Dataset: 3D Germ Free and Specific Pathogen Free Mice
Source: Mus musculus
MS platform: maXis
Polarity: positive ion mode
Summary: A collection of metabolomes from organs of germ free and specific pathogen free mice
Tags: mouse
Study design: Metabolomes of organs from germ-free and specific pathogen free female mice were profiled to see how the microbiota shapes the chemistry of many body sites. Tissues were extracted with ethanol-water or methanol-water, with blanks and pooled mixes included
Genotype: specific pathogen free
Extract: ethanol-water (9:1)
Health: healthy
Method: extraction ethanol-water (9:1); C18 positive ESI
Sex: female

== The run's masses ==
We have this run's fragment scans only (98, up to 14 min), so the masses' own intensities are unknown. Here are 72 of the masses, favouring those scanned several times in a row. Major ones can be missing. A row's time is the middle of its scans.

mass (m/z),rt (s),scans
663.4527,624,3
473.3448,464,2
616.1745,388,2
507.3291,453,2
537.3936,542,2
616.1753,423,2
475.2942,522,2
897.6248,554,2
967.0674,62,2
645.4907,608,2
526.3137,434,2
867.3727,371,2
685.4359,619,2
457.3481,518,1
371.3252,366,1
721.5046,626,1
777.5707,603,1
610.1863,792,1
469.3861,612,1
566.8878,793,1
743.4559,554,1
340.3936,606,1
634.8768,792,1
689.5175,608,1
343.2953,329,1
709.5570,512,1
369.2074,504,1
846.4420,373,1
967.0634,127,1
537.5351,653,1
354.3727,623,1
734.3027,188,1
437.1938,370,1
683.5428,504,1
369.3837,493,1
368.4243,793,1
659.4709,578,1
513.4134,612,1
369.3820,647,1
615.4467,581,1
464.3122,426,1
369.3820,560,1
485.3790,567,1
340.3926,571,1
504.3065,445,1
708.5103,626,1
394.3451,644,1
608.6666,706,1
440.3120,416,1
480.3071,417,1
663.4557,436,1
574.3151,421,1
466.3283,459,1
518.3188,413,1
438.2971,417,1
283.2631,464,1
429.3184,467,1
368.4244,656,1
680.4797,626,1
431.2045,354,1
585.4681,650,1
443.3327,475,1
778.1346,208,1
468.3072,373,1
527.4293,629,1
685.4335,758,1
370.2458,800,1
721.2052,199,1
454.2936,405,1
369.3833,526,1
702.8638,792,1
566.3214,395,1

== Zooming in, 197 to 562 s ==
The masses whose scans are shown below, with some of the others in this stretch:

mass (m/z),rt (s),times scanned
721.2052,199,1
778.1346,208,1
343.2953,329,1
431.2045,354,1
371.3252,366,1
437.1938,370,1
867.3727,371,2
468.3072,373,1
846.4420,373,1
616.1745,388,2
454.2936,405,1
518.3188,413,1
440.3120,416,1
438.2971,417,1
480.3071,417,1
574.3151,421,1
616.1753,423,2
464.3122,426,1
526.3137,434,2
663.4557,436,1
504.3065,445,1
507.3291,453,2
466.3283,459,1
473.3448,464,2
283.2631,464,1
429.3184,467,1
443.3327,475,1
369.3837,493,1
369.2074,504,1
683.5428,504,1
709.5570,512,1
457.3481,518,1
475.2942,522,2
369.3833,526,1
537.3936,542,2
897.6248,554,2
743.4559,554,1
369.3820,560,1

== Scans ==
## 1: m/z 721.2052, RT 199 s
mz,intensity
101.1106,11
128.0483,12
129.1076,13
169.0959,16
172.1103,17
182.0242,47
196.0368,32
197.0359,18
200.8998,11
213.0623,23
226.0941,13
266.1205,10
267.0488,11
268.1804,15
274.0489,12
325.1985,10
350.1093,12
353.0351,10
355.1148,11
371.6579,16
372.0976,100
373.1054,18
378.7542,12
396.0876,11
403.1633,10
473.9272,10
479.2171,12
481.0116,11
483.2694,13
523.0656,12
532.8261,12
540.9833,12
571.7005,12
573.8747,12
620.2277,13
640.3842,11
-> Ion formula probably C32H38N6NaO8S2+. Estimated probability 0.75.
Peak assignments:
m/z 481.0116 C20H14N2NaO7S2+
m/z 266.1205 C14H20NO2S+
m/z 196.0368 C10H7NNaO2+
m/z 172.1103 C10H15NNa+
m/z 169.0959 C6H11N5O+•

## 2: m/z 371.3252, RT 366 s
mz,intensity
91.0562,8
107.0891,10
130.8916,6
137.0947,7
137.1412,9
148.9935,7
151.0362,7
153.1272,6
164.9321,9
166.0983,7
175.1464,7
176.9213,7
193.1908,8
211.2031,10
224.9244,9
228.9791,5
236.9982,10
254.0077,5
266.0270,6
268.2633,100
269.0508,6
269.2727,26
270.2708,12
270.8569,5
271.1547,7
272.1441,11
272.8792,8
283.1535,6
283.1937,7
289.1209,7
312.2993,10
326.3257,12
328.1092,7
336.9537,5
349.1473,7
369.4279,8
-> The ion is C21H43N2O3+. This scan alone may not settle the call. Estimated probability 0.97.
Peak assignments:
m/z 268.2633 C17H34NO+
m/z 153.1272 C10H17O+

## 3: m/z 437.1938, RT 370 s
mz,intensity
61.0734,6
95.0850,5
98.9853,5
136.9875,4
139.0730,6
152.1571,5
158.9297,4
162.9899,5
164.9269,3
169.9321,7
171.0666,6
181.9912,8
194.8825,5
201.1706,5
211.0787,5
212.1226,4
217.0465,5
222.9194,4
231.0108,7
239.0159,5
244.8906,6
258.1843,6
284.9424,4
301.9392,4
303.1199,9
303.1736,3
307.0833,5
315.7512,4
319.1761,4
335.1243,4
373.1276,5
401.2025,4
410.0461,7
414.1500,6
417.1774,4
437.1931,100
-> Ion formula probably C24H30NaO6+. This scan alone may not settle the call.

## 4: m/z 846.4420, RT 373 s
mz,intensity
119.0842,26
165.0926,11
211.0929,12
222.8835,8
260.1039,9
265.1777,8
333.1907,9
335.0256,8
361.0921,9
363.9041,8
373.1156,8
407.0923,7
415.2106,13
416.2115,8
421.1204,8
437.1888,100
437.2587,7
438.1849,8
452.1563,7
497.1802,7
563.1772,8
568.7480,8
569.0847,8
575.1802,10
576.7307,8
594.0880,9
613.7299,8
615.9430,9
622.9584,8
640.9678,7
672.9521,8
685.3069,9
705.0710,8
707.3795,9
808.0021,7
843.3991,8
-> Ion formula probably C48H64NO12+. Another ion of the same compound would help confirm this. Estimated probability 0.74.
Peak assignments:
m/z 707.3795 C41H55O10+
m/z 497.1802 C27H29O9+
m/z 452.1563 C21H26NO10+
m/z 438.1849 C32H24NO+
m/z 437.1888 C33H25O+
m/z 421.1204 C31H17O2+
m/z 416.2115 C16H34NO11+
m/z 415.2106 C24H31O6+
m/z 407.0923 C26H15O5+
m/z 361.0921 C18H17O8+
m/z 335.0256 C11H11O12+
m/z 333.1907 C16H29O7+

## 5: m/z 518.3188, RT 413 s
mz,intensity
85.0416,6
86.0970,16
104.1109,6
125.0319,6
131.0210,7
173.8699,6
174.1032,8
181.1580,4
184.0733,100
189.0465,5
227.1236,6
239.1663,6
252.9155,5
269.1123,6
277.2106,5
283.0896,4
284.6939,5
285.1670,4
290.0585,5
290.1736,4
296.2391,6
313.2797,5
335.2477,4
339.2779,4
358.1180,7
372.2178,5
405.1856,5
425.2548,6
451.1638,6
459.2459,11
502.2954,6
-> Ion formula probably C24H50NNaO7P+. This scan alone may not settle the call. Estimated probability 0.84.
Peak assignments:
m/z 459.2459 C21H41NaO7P+ (loss of C3H9N)
m/z 181.1580 C12H21O+
m/z 86.0970 C5H12N+

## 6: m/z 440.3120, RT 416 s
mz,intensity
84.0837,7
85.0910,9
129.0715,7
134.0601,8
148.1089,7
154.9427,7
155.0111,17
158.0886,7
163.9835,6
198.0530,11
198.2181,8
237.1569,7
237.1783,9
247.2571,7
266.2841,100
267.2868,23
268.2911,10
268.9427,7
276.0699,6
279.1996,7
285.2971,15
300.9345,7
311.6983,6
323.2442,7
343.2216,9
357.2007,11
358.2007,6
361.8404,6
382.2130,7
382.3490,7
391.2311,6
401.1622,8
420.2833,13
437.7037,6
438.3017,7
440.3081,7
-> Tentative formulas, best first: C21H47NO6P+, score 0.09.

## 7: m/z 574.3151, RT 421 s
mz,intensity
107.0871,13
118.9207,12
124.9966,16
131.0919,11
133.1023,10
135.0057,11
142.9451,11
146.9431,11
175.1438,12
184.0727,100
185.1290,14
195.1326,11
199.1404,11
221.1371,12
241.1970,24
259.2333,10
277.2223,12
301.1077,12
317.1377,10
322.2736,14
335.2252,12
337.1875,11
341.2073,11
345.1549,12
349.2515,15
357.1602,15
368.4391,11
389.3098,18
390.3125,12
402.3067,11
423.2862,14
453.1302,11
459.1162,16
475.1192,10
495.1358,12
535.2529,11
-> Ion formula probably C28H49NO9P+. This scan alone may not settle the call.

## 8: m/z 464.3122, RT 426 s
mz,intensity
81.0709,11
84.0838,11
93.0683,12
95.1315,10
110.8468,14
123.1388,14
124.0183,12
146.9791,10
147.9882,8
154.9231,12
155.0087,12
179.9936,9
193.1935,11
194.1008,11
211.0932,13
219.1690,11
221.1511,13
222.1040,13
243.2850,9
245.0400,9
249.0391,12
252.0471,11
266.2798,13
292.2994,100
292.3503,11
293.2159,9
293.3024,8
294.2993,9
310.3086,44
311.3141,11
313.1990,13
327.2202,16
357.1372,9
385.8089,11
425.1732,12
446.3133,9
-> Tentatively the lipid LPE O-18:2 (C23H46NO6P, [M+H]+).

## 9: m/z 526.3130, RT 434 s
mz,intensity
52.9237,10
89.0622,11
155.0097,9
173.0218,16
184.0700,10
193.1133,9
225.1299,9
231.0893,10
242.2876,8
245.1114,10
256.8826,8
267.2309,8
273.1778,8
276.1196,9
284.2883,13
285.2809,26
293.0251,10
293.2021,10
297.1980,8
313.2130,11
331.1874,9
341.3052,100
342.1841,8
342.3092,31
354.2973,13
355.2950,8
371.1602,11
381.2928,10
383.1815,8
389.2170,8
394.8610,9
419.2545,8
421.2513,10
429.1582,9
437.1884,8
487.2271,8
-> The ion is C24H49NO9P+. This scan alone may not settle the call.

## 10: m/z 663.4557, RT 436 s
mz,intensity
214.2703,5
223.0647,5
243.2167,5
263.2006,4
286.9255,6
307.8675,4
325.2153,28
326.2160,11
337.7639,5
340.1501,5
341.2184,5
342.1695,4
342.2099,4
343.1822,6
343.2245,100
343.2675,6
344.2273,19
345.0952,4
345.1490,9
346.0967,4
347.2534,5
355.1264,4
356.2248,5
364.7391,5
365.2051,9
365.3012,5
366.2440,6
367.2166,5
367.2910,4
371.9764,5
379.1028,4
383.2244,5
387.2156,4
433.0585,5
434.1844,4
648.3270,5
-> Ion formula probably C40H64NaO6+. This scan alone may not settle the call. Estimated probability 0.78.
Peak assignments:
m/z 365.3012 C21H42NaO3+
m/z 343.2245 C20H32NaO3+
m/z 263.2006 C17H27O2+

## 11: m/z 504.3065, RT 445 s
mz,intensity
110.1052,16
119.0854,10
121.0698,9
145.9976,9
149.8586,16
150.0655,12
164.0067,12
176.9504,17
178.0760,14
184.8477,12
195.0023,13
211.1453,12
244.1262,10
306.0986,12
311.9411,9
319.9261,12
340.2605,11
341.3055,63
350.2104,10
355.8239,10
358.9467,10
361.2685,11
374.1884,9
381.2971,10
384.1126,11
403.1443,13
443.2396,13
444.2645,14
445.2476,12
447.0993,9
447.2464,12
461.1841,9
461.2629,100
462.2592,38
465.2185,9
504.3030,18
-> Tentatively the lipid LPE 18:0 (C23H48NO7P, [M+Na]+). Estimated probability 0.52.
Peak assignments:
m/z 504.3030 C23H48NNaO7P+ (precursor)
m/z 462.2592 C20H42NNaO7P+ (loss of C3H6)
m/z 461.2629 C21H43NaO7P+ (loss of C2H5N)
m/z 447.2464 C20H41NaO7P+ (loss of C3H7N)
m/z 381.2971 C21H42NaO4+
m/z 350.2104 C16H33NO5P+
m/z 341.3055 C21H41O3+
m/z 195.0023 C3H9NaO6P+
m/z 145.9976 C2H6NNaO3P+
m/z 119.0854 C9H11+

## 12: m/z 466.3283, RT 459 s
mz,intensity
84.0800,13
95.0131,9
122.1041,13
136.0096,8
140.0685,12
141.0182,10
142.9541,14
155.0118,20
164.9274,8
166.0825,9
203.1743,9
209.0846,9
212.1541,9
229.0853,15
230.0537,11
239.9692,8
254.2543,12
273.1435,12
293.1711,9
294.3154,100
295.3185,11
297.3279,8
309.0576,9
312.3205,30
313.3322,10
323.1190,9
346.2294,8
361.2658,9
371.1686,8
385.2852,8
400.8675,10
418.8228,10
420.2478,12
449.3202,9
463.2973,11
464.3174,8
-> Tentatively the lipid LPE O-18:1 (C23H48NO6P, [M+H]+).

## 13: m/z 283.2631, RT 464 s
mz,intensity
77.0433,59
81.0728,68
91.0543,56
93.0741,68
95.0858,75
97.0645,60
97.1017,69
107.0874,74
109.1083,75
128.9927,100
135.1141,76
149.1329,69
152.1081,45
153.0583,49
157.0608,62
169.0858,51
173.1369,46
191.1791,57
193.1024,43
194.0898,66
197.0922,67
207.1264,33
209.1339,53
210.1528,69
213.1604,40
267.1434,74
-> C18H35O2+; most likely C18H34O2 as [M+H]+. No structure assigned. Much of the strong signal is not assigned to this ion.

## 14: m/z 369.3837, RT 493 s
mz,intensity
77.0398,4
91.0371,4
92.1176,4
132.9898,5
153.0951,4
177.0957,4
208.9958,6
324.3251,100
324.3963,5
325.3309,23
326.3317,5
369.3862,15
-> C23H49N2O+; most likely C23H48N2O as [M+H]+. No structure assigned. Estimated probability 0.81.
Peak assignments:
m/z 369.3862 C23H49N2O+ (precursor)
m/z 324.3251 C21H42NO+ (loss of C2H7N)
Structure candidates for C23H48N2O [M+H]+, most likely first:
Stearamidopropyl dimethylamine, CCCCCCCCCCCCCCCCCC(=O)NCCCN(C)C (47%)
N-[3-(dimethylamino)propyl]-16-methylheptadecanamide, CC(C)CCCCCCCCCCCCCCC(=O)NCCCN(C)C (9%)
N-[1-(dimethylamino)propan-2-yl]octadecanamide, CCCCCCCCCCCCCCCCCC(=O)NC(C)CN(C)C (4%)
none of these (40%)

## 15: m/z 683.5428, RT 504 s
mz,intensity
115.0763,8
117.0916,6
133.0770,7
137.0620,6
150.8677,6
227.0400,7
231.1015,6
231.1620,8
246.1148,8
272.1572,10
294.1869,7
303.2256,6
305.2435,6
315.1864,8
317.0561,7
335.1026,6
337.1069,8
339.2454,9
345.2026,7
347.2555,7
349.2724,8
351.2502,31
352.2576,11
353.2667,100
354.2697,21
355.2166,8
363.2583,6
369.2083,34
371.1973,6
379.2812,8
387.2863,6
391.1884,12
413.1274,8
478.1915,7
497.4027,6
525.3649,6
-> The ion is C38H76NaO8+. This scan alone may not settle the call. Estimated probability 0.90.
Peak assignments:
m/z 379.2812 C21H40NaO4+
m/z 351.2502 C19H36NaO4+
m/z 305.2435 C18H34NaO2+
m/z 117.0916 C6H13O2+
m/z 115.0763 C6H11O2+

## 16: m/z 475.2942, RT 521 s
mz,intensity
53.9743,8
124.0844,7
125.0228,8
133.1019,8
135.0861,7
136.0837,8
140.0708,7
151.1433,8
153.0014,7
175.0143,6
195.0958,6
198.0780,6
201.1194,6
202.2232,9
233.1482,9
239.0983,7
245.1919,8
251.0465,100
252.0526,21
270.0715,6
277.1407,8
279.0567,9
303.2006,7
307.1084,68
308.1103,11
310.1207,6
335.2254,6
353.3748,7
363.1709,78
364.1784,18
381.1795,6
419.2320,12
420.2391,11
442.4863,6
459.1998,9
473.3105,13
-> C28H44O4P+; most likely C28H43O4P as [M+H]+. No structure assigned. This scan alone may not settle the call. Estimated probability 0.72.
Peak assignments:
m/z 419.2320 C24H36O4P+ (loss of C4H8)
m/z 364.1784 C20H29O4P+•
m/z 363.1709 C20H28O4P+
m/z 307.1084 C16H20O4P+
m/z 251.0465 C12H12O4P+
m/z 133.1019 C10H13+
Structure candidates for C28H43O4P [M+H]+, most likely first:
CC(C)(C)CC(C)(C)c1ccc(OP(=O)(O)Oc2ccc(C(C)(C)CC(C)(C)C)cc2)cc1 (31%)
bis(2,4-ditert-butylphenyl) hydrogen phosphate, CC(C)(C)c1ccc(OP(=O)(O)Oc2ccc(C(C)(C)C)cc2C(C)(C)C)c(C(C)(C)C)c1 (9%)
bis(4-octylphenyl) hydrogen phosphate, CCCCCCCCc1ccc(OP(=O)(O)Oc2ccc(CCCCCCCC)cc2)cc1 (4%)
CC(C)(C)CC(C)(C)c1ccccc1OP(=O)(O)Oc1ccccc1C(C)(C)CC(C)(C)C (3%)
none of these (53%)

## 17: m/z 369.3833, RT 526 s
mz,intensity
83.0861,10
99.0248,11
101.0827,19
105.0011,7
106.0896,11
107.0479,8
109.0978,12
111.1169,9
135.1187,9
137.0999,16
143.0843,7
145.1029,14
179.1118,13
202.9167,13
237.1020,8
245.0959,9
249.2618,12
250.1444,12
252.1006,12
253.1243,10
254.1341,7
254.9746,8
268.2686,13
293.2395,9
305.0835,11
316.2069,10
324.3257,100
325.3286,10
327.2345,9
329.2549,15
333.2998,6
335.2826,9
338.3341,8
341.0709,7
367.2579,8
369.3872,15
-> Ion formula probably C23H49N2O+.

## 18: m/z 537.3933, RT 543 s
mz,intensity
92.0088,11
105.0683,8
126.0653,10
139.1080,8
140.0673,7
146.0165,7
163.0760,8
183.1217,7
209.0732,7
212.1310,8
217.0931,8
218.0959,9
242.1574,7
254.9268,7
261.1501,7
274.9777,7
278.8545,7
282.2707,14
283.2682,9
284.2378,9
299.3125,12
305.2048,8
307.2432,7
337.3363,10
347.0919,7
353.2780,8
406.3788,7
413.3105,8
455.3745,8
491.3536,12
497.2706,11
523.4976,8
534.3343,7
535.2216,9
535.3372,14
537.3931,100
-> Ion formula probably C35H53O4+. This scan alone may not settle the call.

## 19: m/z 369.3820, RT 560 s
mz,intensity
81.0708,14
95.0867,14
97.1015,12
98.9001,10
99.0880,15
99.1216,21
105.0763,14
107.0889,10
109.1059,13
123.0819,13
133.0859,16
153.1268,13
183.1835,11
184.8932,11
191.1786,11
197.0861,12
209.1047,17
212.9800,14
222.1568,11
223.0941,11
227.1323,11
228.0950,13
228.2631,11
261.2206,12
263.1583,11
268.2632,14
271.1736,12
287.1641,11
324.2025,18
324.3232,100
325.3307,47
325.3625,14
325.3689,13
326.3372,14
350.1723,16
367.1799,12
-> Ion formula probably C23H49N2O+. This scan alone may not settle the call. Much of the strong signal is not assigned to this ion.

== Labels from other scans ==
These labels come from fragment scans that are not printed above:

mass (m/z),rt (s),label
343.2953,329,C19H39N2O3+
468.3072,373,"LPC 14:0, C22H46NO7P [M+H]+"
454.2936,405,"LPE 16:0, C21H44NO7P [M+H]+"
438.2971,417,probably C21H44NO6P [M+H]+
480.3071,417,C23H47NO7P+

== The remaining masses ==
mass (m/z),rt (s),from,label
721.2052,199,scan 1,tentatively C32H38N6NaO8S2+
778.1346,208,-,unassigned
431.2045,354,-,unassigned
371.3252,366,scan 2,probably C21H43N2O3+
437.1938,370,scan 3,tentatively C24H30NaO6+
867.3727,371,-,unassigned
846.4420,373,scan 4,tentatively C48H64NO12+
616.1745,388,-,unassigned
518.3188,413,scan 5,tentatively C24H50NNaO7P+
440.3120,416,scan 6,unassigned
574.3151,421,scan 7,tentatively C28H49NO9P+
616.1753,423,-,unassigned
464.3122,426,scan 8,"tentatively LPE O-18:2, C23H46NO6P [M+H]+"
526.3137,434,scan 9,probably C24H49NO9P+
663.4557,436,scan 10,tentatively C40H64NaO6+
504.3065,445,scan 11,"tentatively LPE 18:0, C23H48NO7P [M+Na]+"
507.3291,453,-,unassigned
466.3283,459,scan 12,"tentatively LPE O-18:1, C23H48NO6P [M+H]+"
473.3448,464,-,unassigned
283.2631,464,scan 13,probably C18H34O2 [M+H]+ (the spectrum may be mixed)
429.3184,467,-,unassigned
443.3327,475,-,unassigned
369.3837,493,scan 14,probably C23H48N2O [M+H]+
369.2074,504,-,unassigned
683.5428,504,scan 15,probably C38H76NaO8+
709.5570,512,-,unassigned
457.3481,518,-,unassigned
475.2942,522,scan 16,probably C28H43O4P [M+H]+
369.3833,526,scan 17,tentatively C23H49N2O+
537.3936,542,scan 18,tentatively C35H53O4+
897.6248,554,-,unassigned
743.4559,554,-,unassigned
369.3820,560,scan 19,tentatively C23H49N2O+ (the spectrum may be mixed)